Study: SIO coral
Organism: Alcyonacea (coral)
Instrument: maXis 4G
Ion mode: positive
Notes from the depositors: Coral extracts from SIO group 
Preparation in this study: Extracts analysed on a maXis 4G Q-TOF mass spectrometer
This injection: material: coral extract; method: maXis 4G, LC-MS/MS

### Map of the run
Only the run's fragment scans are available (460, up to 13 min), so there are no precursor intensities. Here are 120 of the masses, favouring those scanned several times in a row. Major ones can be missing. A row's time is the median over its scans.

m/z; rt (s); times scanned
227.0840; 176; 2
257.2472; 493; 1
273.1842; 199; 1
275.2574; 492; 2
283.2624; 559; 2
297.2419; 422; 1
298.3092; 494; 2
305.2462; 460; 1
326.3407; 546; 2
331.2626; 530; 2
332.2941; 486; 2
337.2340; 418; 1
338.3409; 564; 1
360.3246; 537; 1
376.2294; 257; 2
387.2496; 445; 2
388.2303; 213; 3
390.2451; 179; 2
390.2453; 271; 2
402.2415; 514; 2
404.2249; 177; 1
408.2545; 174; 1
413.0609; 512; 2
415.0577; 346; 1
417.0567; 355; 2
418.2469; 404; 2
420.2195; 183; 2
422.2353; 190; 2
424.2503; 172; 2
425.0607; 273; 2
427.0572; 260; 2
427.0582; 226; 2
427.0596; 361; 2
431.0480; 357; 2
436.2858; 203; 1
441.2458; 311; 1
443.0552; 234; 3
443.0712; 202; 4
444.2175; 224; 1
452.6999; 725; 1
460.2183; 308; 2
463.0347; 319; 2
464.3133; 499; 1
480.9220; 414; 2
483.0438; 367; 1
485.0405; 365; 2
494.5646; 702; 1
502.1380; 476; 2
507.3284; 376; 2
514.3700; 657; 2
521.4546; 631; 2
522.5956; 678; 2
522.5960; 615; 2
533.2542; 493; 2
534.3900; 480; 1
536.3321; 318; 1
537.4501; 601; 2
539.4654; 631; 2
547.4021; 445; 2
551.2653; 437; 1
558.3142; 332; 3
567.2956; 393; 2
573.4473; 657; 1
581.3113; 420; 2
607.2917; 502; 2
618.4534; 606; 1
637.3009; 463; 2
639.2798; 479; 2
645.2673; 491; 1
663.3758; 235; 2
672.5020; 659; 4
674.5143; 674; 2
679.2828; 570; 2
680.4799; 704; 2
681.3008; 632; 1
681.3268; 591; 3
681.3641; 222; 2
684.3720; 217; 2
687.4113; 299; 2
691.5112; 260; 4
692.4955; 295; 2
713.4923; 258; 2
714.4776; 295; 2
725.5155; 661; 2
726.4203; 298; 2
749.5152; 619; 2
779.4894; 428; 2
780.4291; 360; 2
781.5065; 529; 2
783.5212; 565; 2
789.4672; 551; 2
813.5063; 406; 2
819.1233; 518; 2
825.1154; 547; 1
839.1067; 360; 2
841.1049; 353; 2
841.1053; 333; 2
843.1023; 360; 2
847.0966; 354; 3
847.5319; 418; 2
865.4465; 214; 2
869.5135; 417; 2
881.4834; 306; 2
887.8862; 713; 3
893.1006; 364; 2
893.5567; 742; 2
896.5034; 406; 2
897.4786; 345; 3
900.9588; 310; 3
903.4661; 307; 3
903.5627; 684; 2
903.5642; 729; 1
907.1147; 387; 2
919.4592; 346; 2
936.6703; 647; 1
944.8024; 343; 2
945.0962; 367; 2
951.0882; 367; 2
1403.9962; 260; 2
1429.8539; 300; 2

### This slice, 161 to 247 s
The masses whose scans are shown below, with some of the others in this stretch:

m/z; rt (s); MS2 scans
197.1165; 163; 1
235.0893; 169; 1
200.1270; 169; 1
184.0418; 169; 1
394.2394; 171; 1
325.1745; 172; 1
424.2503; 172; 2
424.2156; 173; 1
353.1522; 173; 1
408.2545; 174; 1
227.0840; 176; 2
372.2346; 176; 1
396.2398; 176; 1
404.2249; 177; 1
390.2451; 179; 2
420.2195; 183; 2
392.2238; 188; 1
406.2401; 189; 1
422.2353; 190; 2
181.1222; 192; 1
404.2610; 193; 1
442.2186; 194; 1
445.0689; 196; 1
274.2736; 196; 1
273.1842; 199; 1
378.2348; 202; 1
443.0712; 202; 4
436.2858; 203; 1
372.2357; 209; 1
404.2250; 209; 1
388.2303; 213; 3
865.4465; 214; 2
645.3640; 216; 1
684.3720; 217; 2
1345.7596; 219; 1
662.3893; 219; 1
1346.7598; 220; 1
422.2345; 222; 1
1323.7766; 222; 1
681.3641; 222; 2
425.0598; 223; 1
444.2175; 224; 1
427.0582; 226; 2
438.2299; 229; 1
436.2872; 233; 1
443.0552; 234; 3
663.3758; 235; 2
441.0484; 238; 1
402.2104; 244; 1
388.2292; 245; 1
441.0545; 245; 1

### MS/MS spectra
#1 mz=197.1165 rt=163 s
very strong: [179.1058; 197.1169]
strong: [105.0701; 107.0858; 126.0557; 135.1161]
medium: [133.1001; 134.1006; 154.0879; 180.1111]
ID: Tentatively Loliolide, CC1(C)CC(O)CC2(C)OC(=O)C=C12 (C11H16O3, [M+H]+). Confidence 0.57.
Peak assignments: m/z 105.0701 C8H9+ | m/z 107.0858 C8H11+ | m/z 133.1001 C10H13+ | m/z 135.1161 C10H15+ | m/z 179.1058 C11H15O2+ | m/z 197.1169 C11H17O3+ precursor
Possible structures for C11H16O3 [M+H]+ (probability): Loliolide, CC1(C)CC(O)CC2(C)OC(=O)C=C12: 57% | CC1(C)CC(O)CC2(C)OC1=CC2=O: 13% | none of these: 30%

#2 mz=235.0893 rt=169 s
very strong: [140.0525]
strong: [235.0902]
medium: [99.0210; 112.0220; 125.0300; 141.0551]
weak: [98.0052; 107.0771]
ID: Ion C12H15N2OS+, likely [M+H]+ of C12H14N2OS; structure open. Confidence 0.90.
Peak assignments: m/z 98.0052 C4H4NS+ | m/z 112.0220 C5H6NS+ | m/z 140.0525 C7H10NS+ | m/z 235.0902 C12H15N2OS+ precursor
Possible structures for C12H14N2OS [M+H]+ (probability): 1-[(2-propyl-1,3-thiazol-4-yl)methyl]pyridin-2-one, CCCc1nc(Cn2ccccc2=O)cs1: 6% | 1-[(2-propyl-1,3-thiazol-4-yl)methyl]pyridin-4-one, CCCc1nc(Cn2ccc(=O)cc2)cs1: 4% | none of these: 90%

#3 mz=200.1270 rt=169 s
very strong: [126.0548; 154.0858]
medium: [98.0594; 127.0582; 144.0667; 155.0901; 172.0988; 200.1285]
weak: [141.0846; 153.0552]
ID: Neutral losses: C2H6O to 154.0858. Small ions: 154.0858 C8H12NO2+, 126.0548 C6H8NO2+. Candidate ion formulas, none certain: C10H18NO3+, score 0.34. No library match.

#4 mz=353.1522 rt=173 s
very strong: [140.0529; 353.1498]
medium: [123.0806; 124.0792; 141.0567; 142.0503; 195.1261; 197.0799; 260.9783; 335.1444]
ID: Small ions: 123.0806 C8H11O+. Candidate ion formulas, none certain: C17H25N2O4S+, score 0.28. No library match.

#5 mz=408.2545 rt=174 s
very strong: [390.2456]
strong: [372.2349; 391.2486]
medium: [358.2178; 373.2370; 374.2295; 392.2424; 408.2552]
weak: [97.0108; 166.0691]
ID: Tentative composition C23H38NO3S+. Confidence 0.59.
Peak assignments: m/z 97.0108 C5H5S+ | m/z 358.2178 C22H32NOS+ | m/z 372.2349 C23H34NOS+ | m/z 390.2456 C23H36NO2S+ | m/z 408.2552 C23H38NO3S+ precursor

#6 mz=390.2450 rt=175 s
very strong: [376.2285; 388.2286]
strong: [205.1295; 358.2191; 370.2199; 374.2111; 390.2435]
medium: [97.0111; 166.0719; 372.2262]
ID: Neutral losses: CH4O to 358.2191. Candidate ion formulas, none certain: C23H36NO2S+, score 0.35. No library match.

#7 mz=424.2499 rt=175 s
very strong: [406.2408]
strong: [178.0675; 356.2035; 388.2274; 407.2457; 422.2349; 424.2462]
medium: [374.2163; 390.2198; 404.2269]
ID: Ion C23H38NO4S+, likely [M+H]+ of C23H37NO4S; structure open. This scan alone may not settle the call. Confidence 0.76.
Peak assignments: m/z 178.0675 C10H12NS+ | m/z 356.2035 C22H30NOS+ | m/z 388.2274 C23H34NO2S+ | m/z 390.2198 C23H34O3S+• | m/z 406.2408 C23H36NO3S+ | m/z 424.2462 C23H38NO4S+ precursor

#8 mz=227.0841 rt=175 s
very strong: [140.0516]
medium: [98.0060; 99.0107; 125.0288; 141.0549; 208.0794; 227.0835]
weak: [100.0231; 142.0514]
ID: Ion C10H15N2O2S+, likely [M+H]+ of C10H14N2O2S; structure open. Confidence 0.98.
Peak assignments: m/z 98.0060 C4H4NS+ | m/z 125.0288 C6H7NS+• | m/z 140.0516 C7H10NS+ | m/z 227.0835 C10H15N2O2S+ precursor
Possible structures for C10H14N2O2S [M+H]+ (probability): CCC(C)(NC(=O)C1CO1)c1nccs1 (in silico): 10% | none of these: 90%

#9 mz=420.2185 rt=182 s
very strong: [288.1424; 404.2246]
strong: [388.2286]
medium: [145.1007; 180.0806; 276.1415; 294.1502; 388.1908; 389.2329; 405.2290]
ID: Neutral losses: CH4O to 388.1908. Small ions: 145.1007 C11H13+. No confident formula. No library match.

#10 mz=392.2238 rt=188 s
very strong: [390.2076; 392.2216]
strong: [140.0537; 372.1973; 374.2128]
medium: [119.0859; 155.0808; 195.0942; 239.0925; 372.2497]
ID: Neutral losses: H2O to 374.2128. Small ions: 119.0859 C9H11+. No confident formula. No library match.

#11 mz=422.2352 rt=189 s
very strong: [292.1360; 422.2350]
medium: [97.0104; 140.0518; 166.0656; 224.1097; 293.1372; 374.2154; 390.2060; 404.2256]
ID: Tentative composition C23H36NO4S+. This scan alone may not settle the call. Confidence 0.85.
Peak assignments: m/z 97.0104 C5H5S+ | m/z 140.0518 C7H10NS+ | m/z 224.1097 C12H18NOS+ | m/z 292.1360 C16H22NO2S+ | m/z 374.2154 C22H32NO2S+ | m/z 404.2256 C23H34NO3S+ | m/z 422.2350 C23H36NO4S+ precursor
Possible structures (probability): LTE4, CCCCCC=CCC=CC=CC=CC(SCC(N)C(=O)O)C(O)CCCC(=O)O as [M+H-H2O]+: 18% | CCCCC(C)C(=O)N(CCCC(C)O)c1cc(C2=CCCCC2)sc1C(=O)O as [M+H]+: 5% | CCCCC(C)C(=O)N(CCCC(C)O)c1cc(C2C=CCCC2)sc1C(=O)O as [M+H]+: 4% | CCCC(CC)C(=O)N(CCCC(C)O)c1cc(C2C=CCCC2)sc1C(=O)O as [M+H]+: 3% | none of these: 70%

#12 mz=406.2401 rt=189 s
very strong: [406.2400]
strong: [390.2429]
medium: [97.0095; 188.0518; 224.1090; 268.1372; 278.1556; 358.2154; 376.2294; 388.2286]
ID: Level 4: C23H35NO3S | [M+H]+.
Peak assignments: m/z 97.0095 C5H5S+ | m/z 188.0518 C11H10NS+ | m/z 224.1090 C12H18NOS+ | m/z 268.1372 C14H22NO2S+ | m/z 278.1556 C16H24NOS+ | m/z 376.2294 C22H34NO2S+ | m/z 388.2286 C23H34NO2S+ | m/z 406.2400 C23H36NO3S+ precursor

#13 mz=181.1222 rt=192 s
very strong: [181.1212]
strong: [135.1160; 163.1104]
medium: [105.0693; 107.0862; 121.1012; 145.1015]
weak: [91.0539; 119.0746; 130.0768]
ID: Likely Dihydroactinidiolide, CC1(C)CCCC2(C)OC(=O)C=C12 (C11H16O2, [M+H]+). Confidence 0.73.
Peak assignments: m/z 91.0539 C7H7+ | m/z 105.0693 C8H9+ | m/z 121.1012 C9H13+ | m/z 130.0768 C10H10+• | m/z 135.1160 C10H15+ | m/z 145.1015 C11H13+ | m/z 163.1104 C11H15O+ | m/z 181.1212 C11H17O2+ precursor
Possible structures for C11H16O2 [M+H]+ (probability): Dihydroactinidiolide, CC1(C)CCCC2(C)OC(=O)C=C12: 73% | 3,6,6-trimethyl-4,5,7,7a-tetrahydro-1-benzofuran-2-one, CC1=C2CCC(C)(C)CC2OC1=O: 6% | 3,4-dimethyl-1-oxaspiro[4.5]dec-3-en-2-one, CC1=C(C)C2(CCCCC2)OC1=O: 5% | none of these: 16%

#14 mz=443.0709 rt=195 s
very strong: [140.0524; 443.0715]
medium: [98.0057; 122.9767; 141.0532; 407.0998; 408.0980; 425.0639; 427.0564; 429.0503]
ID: Ion C17H26Cl3N2O3S+, likely [M+H]+ of C17H25Cl3N2O3S; structure open. Confidence 0.94.
Peak assignments: m/z 98.0057 C4H4NS+ | m/z 140.0524 C7H10NS+ | m/z 443.0715 C17H26Cl3N2O3S+ precursor

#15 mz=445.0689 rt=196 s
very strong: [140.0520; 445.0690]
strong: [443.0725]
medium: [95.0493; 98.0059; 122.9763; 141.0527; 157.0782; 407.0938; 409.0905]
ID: Tentative composition C17H26Cl3N2O3S+. The selected precursor is its M+2 isotope peak. Confidence 0.57.

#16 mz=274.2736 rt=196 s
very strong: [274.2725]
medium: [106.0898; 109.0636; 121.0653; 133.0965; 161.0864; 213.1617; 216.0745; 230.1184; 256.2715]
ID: Tentative composition C16H36NO2+.

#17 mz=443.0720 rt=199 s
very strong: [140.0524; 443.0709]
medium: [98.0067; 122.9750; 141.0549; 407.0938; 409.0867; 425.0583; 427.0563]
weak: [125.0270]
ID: Ion C17H26Cl3N2O3S+, likely [M+H]+ of C17H25Cl3N2O3S; structure open. Confidence 0.98.
Peak assignments: m/z 125.0270 C3H9O3S+ | m/z 140.0524 C7H10NS+ | m/z 407.0938 C17H25Cl2N2O3S+ | m/z 425.0583 C17H24Cl3N2O2S+ | m/z 443.0709 C17H26Cl3N2O3S+ precursor

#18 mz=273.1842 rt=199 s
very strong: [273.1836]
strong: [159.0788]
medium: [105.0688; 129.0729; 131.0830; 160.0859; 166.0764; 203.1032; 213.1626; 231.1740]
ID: Tentative composition C18H25O2+.

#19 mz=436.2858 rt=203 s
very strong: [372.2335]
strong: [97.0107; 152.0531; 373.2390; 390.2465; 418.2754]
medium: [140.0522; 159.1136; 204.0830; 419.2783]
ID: Neutral losses: H2O to 418.2754. Candidate ion formulas, none certain: C25H42NO3S+, score 0.26. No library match.

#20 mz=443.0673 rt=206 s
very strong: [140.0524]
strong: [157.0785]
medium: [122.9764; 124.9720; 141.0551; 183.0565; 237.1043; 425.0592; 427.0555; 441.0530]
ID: Best formula C14H12F2N8O5S as [M+H]+; not identified further.
Peak assignments: m/z 140.0524 C7H10NS+ | m/z 425.0592 C14H11F2N8O4S+

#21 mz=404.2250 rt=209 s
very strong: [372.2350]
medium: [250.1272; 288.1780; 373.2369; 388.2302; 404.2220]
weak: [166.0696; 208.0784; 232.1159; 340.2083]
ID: Candidate ion formulas, none certain: C23H34NO3S+, score 0.55; C17H35NNaO8+, score 0.36. The first would be C23H33NO3S as [M+H]+. Assuming C23H34NO3S+: assigned ions: 340.2083 C22H30NS+, 288.1780 C18H26NS+, 232.1159 C14H18NS+, 208.0784 C11H14NOS+. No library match.

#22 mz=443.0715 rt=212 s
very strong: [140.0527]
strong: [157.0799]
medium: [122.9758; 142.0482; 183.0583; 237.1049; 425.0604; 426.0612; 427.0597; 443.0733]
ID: Ion C17H26Cl3N2O3S+, likely [M+H]+ of C17H25Cl3N2O3S; structure open. Confidence 0.96.
Peak assignments: m/z 122.9758 C4H5Cl2+ | m/z 140.0527 C7H10NS+ | m/z 183.0583 C8H11N2OS+ | m/z 237.1049 C12H17N2OS+ | m/z 425.0604 C17H24Cl3N2O2S+ | m/z 443.0733 C17H26Cl3N2O3S+ precursor

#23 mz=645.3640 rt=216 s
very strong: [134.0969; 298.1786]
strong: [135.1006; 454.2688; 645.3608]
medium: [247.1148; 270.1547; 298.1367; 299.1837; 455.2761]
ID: Ion C37H49N4O6+, likely [M+H]+ of C37H48N4O6; structure open. Confidence 0.91.
Peak assignments: m/z 134.0969 C9H12N+ | m/z 298.1786 C19H24NO2+ | m/z 454.2688 C26H36N3O4+ | m/z 645.3608 C37H49N4O6+ precursor

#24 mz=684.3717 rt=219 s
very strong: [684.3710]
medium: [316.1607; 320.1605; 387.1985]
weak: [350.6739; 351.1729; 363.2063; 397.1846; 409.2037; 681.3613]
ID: Tentatively Dragomabin, C#CCCCCC(C)C(=O)N(C)C(Cc1ccccc1)C(=O)NC(C)C(=O)N(C)C(C)C(=O)N(C)C(Cc1ccc(OC)cc1)C(N)=O or a related isomer (C37H51N5O6, [M+Na]+). Confidence 0.68.
Peak assignments: m/z 351.1729 C26H23O+ | m/z 387.1985 C18H28N4NaO4+ | m/z 409.2037 C17H30N4NaO6+ | m/z 684.3710 C37H51N5NaO6+ precursor

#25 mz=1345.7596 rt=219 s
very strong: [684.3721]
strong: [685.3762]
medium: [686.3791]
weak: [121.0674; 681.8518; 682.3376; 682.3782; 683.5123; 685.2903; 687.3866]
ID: Comes out with scan 24, and together they fit one molecule, C37H51N5O6, as [M+Na]+ there and [2M+Na]+ here. The ion is then C74H102N10NaO12+.

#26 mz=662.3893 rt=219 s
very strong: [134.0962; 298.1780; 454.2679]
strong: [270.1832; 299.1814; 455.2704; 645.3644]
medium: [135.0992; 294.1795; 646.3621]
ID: Elutes with scan 24, and together they fit one molecule, C37H51N5O6, as [M+Na]+ there and [M+H]+ here. Tentatively Dragomabin, C#CCCCCC(C)C(=O)N(C)C(Cc1ccccc1)C(=O)NC(C)C(=O)N(C)C(C)C(=O)N(C)C(Cc1ccc(OC)cc1)C(N)=O or a related isomer (C37H51N5O6, [M+H]+). Confidence 0.57.
Peak assignments: m/z 134.0962 C9H12N+ | m/z 294.1795 C15H24N3O3+ | m/z 454.2679 C26H36N3O4+ | m/z 645.3644 C37H49N4O6+

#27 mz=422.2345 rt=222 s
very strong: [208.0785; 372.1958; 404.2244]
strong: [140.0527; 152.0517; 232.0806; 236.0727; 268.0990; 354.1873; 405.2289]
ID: Tentative composition C23H36NO4S+. Confidence 0.59.
Peak assignments: m/z 140.0527 C7H10NS+ | m/z 152.0517 C8H10NS+ | m/z 208.0785 C11H14NOS+ | m/z 236.0727 C12H14NO2S+ | m/z 268.0990 C13H18NO3S+ | m/z 354.1873 C22H28NOS+ | m/z 404.2244 C23H34NO3S+

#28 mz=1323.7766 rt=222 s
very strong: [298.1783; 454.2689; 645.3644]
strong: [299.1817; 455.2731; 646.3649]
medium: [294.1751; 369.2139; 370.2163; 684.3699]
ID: Ion C74H103N10O12+, likely [2M+H]+ of C37H51N5O6; structure open. Another ion of the same compound would help confirm this. Confidence 0.77.
Peak assignments: m/z 298.1783 C19H24NO2+

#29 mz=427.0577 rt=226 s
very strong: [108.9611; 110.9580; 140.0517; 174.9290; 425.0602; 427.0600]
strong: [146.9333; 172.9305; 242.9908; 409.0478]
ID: Neutral losses: H2O to 409.0478. No confident formula. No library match.

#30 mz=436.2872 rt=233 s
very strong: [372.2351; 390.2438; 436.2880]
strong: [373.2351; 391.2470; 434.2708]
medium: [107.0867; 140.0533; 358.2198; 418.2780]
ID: Neutral losses: C2H6O to 390.2438. No confident formula. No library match.

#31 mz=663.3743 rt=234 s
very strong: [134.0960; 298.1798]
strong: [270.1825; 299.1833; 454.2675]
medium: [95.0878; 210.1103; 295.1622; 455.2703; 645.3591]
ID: Ion C37H51N4O7+, likely [M+H]+ of C37H50N4O7; structure open. Confidence 0.97. Likely class: Carboxylic acids and derivatives.
Peak assignments: m/z 134.0960 C9H12N+ | m/z 210.1103 C9H14N4O2+• | m/z 298.1798 C19H24NO2+ | m/z 454.2675 C26H36N3O4+ | m/z 645.3591 C37H49N4O6+
Possible structures for C37H50N4O7 [M+H]+ (probability): C#CCCCCC(C)C(=O)N(C)C(Cc1ccccc1)C(=O)NC(C)C(=O)N(C)C(C)C(=O)N(C)C(Cc1ccc(OC)cc1)C(=O)O (in silico): 13% | none of these: 87%

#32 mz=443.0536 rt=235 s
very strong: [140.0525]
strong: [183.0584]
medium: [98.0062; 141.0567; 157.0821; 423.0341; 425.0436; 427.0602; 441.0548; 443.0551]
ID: Candidate ion formulas, none certain: C20H15N2O8S+, score 0.34. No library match.

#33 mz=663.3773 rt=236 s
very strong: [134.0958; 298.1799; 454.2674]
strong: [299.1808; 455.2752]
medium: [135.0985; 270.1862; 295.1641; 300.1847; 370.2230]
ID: Ion C37H51N4O7+, likely [M+H]+ of C37H50N4O7; structure open. Confidence 0.99.
Peak assignments: m/z 134.0958 C9H12N+ | m/z 295.1641 C15H23N2O4+ | m/z 298.1799 C19H24NO2+ | m/z 370.2230 C19H32NO6+ | m/z 454.2674 C26H36N3O4+ | m/z 455.2752 C23H39N2O7+
Possible structures for C37H50N4O7 [M+H]+ (probability): C#CCCCCC(C)C(=O)N(C)C(Cc1ccccc1)C(=O)NC(C)C(=O)N(C)C(C)C(=O)N(C)C(Cc1ccc(OC)cc1)C(=O)O (in silico): 13% | none of these: 87%

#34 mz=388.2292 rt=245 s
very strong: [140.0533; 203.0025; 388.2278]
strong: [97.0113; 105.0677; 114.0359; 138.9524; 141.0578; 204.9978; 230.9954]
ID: No confident formula. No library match.

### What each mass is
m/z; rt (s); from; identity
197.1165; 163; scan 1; tentatively Loliolide, C11H16O3 [M+H]+
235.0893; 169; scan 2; probably C12H14N2OS [M+H]+
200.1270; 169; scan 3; unlabelled
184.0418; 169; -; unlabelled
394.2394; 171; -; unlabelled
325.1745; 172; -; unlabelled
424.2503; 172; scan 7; probably C23H37NO4S [M+H]+
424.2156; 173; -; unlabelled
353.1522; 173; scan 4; unlabelled
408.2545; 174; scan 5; tentatively C23H38NO3S+
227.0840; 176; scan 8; probably C10H14N2O2S [M+H]+
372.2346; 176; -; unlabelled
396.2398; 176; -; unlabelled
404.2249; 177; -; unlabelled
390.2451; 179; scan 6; unlabelled
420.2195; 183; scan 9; unlabelled
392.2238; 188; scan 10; unlabelled
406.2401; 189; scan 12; probably C23H35NO3S [M+H]+
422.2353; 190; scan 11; tentatively C23H36NO4S+
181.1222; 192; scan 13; likely Dihydroactinidiolide, C11H16O2 [M+H]+
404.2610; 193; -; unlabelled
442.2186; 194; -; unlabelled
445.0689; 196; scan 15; perhaps an isotope peak of C17H26Cl3N2O3S+
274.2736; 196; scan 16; tentatively C16H36NO2+
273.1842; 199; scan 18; tentatively C18H25O2+
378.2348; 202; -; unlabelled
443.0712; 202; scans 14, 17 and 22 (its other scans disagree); probably C17H25Cl3N2O3S [M+H]+
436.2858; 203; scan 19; unlabelled
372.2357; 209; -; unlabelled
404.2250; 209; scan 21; unlabelled
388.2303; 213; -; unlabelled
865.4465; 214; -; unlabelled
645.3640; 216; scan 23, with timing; probably [M+H-NH3]+ of the molecule that gives 662.3893 (tentatively Dragomabin or an isomer)
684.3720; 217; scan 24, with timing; probably [M+Na]+ of the molecule that gives 662.3893 (tentatively Dragomabin or an isomer)
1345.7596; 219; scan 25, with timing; probably [2M+Na]+ of the molecule that gives 1323.7766 (C37H51N5O6)
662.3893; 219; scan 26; tentatively Dragomabin or an isomer, C37H51N5O6 [M+H]+
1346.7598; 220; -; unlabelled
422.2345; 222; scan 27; tentatively C23H36NO4S+
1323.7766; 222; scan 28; probably C37H51N5O6 [2M+H]+
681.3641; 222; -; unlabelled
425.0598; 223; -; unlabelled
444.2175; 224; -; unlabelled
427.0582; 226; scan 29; unlabelled
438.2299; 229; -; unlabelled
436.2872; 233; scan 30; unlabelled
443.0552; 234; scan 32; unlabelled
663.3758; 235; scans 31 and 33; probably C37H50N4O7 [M+H]+
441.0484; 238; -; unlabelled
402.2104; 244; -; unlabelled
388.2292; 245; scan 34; unlabelled
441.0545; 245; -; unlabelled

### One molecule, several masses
- At 219 s, 3 masses probably come from one molecule, tentatively Dragomabin or an isomer (C37H51N5O6): 662.3893 [M+H]+, 684.3720 [M+Na]+ and 645.3640 [M+H-NH3]+.
- At 222 s, 2 masses probably come from one molecule, C37H51N5O6: 1323.7766 [2M+H]+ and 1345.7596 [2M+Na]+.